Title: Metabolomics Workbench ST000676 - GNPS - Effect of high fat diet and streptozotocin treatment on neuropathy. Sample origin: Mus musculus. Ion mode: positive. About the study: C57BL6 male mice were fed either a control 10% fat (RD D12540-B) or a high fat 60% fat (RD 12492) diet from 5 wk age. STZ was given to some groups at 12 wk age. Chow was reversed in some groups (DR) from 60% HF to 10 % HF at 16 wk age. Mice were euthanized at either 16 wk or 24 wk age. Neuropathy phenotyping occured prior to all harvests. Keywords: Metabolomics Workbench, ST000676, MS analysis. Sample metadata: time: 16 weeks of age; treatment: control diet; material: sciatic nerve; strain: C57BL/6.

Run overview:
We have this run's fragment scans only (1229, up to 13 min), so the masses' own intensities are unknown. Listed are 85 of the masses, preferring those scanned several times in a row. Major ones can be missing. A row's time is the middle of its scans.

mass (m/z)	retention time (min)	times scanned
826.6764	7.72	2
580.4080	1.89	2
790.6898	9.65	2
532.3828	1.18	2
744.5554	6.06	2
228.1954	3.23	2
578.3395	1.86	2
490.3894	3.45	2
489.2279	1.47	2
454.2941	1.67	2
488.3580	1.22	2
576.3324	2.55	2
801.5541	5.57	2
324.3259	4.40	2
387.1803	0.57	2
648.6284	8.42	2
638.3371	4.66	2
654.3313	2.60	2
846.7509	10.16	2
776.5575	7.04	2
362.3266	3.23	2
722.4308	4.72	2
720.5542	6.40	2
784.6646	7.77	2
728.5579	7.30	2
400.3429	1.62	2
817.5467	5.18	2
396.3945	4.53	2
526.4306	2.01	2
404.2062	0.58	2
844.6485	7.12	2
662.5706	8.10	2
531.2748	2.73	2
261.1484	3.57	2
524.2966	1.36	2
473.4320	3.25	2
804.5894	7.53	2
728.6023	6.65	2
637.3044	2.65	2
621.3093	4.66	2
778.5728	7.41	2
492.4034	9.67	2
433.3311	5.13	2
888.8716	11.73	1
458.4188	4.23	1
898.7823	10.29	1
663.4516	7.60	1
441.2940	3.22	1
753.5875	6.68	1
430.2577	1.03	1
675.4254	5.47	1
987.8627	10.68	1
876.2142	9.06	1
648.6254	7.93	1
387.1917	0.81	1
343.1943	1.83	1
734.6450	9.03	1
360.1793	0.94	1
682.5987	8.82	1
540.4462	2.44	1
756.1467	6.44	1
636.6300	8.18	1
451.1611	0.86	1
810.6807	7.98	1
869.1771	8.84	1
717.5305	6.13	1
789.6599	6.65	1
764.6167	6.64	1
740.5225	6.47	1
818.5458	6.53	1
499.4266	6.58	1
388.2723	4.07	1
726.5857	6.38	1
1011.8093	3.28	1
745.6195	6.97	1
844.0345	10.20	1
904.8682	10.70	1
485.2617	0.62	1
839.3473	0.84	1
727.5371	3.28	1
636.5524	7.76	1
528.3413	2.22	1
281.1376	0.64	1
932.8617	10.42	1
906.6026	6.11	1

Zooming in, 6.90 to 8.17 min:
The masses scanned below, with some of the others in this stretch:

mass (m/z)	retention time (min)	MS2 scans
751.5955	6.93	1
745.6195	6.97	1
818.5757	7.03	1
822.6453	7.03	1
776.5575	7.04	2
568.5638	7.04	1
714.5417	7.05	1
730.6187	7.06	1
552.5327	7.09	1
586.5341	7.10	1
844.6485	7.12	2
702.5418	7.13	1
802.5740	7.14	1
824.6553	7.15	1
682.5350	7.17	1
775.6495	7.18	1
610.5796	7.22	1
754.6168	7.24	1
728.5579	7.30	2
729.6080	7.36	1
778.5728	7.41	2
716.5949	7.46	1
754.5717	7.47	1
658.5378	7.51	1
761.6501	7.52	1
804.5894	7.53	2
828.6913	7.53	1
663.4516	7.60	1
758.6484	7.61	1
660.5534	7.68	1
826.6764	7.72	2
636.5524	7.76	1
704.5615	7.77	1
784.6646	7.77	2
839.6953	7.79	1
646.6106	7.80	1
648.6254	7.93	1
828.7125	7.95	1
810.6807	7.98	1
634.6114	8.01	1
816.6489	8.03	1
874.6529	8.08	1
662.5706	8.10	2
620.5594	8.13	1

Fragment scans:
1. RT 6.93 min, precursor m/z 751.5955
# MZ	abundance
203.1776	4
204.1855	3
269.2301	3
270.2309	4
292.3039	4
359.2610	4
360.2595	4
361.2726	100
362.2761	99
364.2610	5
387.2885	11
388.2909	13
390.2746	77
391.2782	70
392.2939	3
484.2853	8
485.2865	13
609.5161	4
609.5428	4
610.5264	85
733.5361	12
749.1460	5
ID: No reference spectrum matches. Formula candidates: C40H84N2O8P+, score 0.13.

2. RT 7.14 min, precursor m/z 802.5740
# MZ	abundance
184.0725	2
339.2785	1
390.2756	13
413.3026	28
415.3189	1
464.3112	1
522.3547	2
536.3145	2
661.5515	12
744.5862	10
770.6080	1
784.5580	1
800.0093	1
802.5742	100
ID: Composition C47H81NO7P+; not identified further. Confidence 0.98. Class: Glycerophospholipids.
Peak formulas, by exact mass:
- 184.0725 C5H15NO4P+
- 390.2756 C20H41NO4P+
- 536.3145 C29H47NO6P+
- 802.5742 C47H81NO7P+ precursor

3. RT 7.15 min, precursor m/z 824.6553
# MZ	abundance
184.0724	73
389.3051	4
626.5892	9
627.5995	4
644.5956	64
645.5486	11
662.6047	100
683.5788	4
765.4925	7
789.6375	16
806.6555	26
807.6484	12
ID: ether phosphatidylcholine; PC O-40:4; C48H90NO7P; [M+H]+.
Peak formulas, by exact mass:
- 184.0724 C5H15NO4P+
- 389.3051 C25H41O3+
- 626.5892 C42H76NO2+
- 644.5956 C42H78NO3+
- 662.6047 C42H80NO4+
- 789.6375 C48H88NO5P+•
- 807.6484 C48H90NO6P+•

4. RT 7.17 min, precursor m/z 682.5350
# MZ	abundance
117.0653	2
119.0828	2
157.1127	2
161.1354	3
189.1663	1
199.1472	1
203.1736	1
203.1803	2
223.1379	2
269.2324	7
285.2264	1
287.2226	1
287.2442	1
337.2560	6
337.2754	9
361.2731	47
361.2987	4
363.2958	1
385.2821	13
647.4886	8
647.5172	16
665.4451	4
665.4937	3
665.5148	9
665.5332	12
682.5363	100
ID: Tentative composition C43H72NO5+. Confidence 0.59.
Peak formulas, by exact mass:
- 203.1803 C15H23+
- 361.2731 C23H37O3+
- 665.5148 C43H69O5+ (NH3 lost)
- 665.5332 C43H71NO4+•
- 682.5363 C43H72NO5+ precursor

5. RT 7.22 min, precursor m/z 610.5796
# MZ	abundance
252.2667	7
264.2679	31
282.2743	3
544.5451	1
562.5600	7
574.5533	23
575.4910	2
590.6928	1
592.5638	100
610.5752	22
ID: Tentative: Cer 38:1;O3 (C38H75NO4, [M+H]+). Compound class: ceramide.
Peak formulas, by exact mass:
- 264.2679 C18H34N+
- 592.5638 C38H74NO3+ (H2O lost)
- 610.5752 C38H76NO4+ precursor

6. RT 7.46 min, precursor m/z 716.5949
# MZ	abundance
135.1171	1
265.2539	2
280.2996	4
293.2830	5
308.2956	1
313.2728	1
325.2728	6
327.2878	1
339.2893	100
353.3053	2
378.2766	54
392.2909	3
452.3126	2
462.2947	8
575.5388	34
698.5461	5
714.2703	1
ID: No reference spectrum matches. Formula candidates: C41H83NO6P+, score 0.75; C48H78NO3+, score 0.17. Under C41H83NO6P+: fragment formulas: 575.5388 C38H71O3+, 462.2947 C23H45NO6P+, 339.2893 C21H39O3+, 325.2728 C20H37O3+, 293.2830 C20H37O+.

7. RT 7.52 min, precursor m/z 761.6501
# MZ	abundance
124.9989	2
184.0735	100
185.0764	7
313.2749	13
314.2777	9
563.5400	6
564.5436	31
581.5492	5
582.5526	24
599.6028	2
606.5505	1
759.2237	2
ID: sphingomyelin; SM 38:0;O2; C43H89N2O6P; [M+H]+. Only the total of carbons and double bonds is known.
Peak formulas, by exact mass:
- 184.0735 C5H15NO4P+
- 563.5400 C37H71O3+

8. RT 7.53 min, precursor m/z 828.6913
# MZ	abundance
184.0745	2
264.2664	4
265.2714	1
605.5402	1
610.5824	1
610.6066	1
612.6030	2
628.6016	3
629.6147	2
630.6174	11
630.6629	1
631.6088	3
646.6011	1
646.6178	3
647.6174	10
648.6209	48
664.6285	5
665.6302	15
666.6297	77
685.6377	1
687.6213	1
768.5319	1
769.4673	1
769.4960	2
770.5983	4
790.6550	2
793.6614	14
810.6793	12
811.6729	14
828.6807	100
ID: Likely formula C48H93NO9 ([M+H]+, ion C48H94NO9+). Confidence 0.94. Class: Sphingolipids.
Peak formulas, by exact mass:
- 630.6174 C42H80NO2+
- 648.6209 C46H80O+•
- 666.6297 C46H82O2+•
- 810.6793 C48H92NO8+ (H2O lost)

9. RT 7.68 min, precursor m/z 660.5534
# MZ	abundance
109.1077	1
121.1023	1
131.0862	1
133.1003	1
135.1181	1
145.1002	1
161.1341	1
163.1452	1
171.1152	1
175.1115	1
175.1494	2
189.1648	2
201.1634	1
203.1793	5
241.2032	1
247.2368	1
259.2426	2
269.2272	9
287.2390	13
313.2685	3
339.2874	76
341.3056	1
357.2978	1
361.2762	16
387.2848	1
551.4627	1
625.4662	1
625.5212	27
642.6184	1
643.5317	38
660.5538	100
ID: Composition C41H74NO5+; not identified further. Confidence 1.00. Class: Glycerolipids.
Peak formulas, by exact mass:
- 203.1793 C15H23+
- 269.2272 C20H29+
- 339.2874 C21H39O3+
- 361.2762 C26H35N+•
- 625.5212 C41H69O4+ (H2O + NH3 lost)
- 643.5317 C41H71O5+ (NH3 lost)
- 660.5538 C41H74NO5+ precursor

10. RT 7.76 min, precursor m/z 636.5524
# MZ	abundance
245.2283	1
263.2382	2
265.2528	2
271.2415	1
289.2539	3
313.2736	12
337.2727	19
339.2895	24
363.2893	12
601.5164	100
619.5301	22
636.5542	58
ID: diacylglycerol; DG 36:3; C39H70O5; [M+NH4]+.
Peak formulas, by exact mass:
- 313.2736 C19H37O3+
- 337.2727 C21H37O3+
- 339.2895 C21H39O3+
- 363.2893 C23H39O3+
- 601.5164 C39H69O4+ (H2O + NH3 lost)
- 619.5301 C39H71O5+ (NH3 lost)
- 636.5542 C39H74NO5+ precursor

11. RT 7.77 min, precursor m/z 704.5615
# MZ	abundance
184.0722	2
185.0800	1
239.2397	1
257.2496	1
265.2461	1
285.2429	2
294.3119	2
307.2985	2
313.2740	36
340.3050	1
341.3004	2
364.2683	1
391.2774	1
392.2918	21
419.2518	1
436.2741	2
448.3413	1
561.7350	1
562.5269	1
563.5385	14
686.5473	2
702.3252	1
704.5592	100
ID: Composition C39H79NO7P+; not identified further. Confidence 1.00. Class: Glycerophospholipids.
Peak formulas, by exact mass:
- 184.0722 C5H15NO4P+
- 285.2429 C17H33O3+
- 307.2985 C21H39O+
- 313.2740 C19H37O3+
- 392.2918 C20H43NO4P+
- 563.5385 C37H71O3+
- 686.5473 C39H77NO6P+ (H2O lost)
- 704.5592 C39H79NO7P+ precursor

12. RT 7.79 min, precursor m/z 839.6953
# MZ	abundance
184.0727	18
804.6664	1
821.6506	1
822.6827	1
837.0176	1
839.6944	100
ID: Level 3: SM 44:3;O2 | C49H95N2O6P | [M+H]+.
Peak formulas, by exact mass:
- 184.0727 C5H15NO4P+
- 804.6664 C49H91NO5P+ (H2O + NH3 lost)
- 839.6944 C49H96N2O6P+ precursor

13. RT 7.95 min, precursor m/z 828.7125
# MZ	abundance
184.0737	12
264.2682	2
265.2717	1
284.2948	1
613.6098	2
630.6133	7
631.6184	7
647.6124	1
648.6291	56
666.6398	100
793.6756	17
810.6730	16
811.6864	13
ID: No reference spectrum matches. No formula scored well. Losses from the precursor: NH3 to 811.6864, H2O + NH3 to 793.6756.

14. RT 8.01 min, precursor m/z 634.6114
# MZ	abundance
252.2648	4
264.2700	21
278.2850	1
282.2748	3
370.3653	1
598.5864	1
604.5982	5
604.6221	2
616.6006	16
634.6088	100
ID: Composition C41H80NO3+; not identified further. Confidence 1.00. Class: Sphingolipids.
Peak formulas, by exact mass:
- 264.2700 C18H34N+
- 370.3653 C23H48NO2+
- 616.6006 C41H78NO2+ (H2O lost)
- 634.6088 C41H80NO3+ precursor

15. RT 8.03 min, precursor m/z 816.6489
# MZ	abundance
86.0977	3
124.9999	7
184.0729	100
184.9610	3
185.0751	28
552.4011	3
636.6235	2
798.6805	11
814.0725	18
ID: Fragments are those of a phosphatidylcholine. Mass fits PC 38:1, C46H90NO8P, as [M+H]+.
Peak formulas, by exact mass:
- 124.9999 C2H6O4P+
- 184.0729 C5H15NO4P+

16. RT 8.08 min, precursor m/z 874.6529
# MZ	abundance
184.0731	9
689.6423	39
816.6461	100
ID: Likely formula C48H92NO10P ([M+H]+, ion C48H93NO10P+). Confidence 1.00. Class: Glycerophospholipids.
Peak formulas, by exact mass:
- 184.0731 C5H15NO4P+
- 689.6423 C45H85O4+
- 816.6461 C46H91NO8P+ (C2H2O2 lost)

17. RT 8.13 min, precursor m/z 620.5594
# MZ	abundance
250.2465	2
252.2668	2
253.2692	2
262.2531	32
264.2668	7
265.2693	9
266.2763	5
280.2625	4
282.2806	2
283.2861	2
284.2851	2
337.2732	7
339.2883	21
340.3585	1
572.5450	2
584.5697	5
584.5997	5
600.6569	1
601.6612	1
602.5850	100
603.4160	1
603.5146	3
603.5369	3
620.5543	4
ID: Composition C39H74NO4+; not identified further.

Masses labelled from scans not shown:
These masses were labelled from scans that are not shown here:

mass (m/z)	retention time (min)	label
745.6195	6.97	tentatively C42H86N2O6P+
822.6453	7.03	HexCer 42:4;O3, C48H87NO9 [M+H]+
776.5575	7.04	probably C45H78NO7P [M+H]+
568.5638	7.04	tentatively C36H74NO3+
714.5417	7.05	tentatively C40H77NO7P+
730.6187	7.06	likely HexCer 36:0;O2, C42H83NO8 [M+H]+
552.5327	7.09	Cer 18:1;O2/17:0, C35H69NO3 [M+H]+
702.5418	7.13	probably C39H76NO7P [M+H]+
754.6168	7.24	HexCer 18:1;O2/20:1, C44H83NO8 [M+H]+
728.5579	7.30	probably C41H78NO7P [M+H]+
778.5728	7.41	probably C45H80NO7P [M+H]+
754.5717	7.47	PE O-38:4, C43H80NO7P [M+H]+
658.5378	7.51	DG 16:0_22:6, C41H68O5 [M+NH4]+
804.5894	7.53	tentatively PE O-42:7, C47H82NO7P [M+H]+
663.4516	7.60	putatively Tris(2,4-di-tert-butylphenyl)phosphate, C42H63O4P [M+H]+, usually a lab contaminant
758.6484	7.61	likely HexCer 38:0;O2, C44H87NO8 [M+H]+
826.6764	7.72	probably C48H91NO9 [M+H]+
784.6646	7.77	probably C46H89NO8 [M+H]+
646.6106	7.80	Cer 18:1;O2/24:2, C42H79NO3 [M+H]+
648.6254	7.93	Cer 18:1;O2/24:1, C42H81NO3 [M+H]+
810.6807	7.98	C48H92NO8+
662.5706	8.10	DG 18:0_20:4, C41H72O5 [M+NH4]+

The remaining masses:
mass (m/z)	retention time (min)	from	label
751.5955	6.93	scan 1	unassigned
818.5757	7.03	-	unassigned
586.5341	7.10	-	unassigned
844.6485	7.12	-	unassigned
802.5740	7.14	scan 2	C47H81NO7P+
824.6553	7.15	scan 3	PC O-40:4, C48H90NO7P [M+H]+
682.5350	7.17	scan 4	tentatively C43H72NO5+
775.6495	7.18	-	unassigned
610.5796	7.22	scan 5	tentatively Cer 38:1;O3 or an isomer, C38H75NO4 [M+H]+
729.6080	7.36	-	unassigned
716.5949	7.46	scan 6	unassigned
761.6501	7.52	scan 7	SM 38:0;O2, C43H89N2O6P [M+H]+
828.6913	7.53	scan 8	probably C48H93NO9 [M+H]+
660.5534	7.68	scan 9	C41H74NO5+
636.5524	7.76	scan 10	DG 36:3, C39H70O5 [M+NH4]+
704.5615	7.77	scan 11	C39H79NO7P+
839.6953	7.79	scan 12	SM 44:3;O2, C49H95N2O6P [M+H]+
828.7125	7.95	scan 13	unassigned
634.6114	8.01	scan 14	C41H80NO3+
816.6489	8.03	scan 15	PC 38:1, C46H90NO8P [M+H]+
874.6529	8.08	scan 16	probably C48H92NO10P [M+H]+
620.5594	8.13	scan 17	probably C39H74NO4+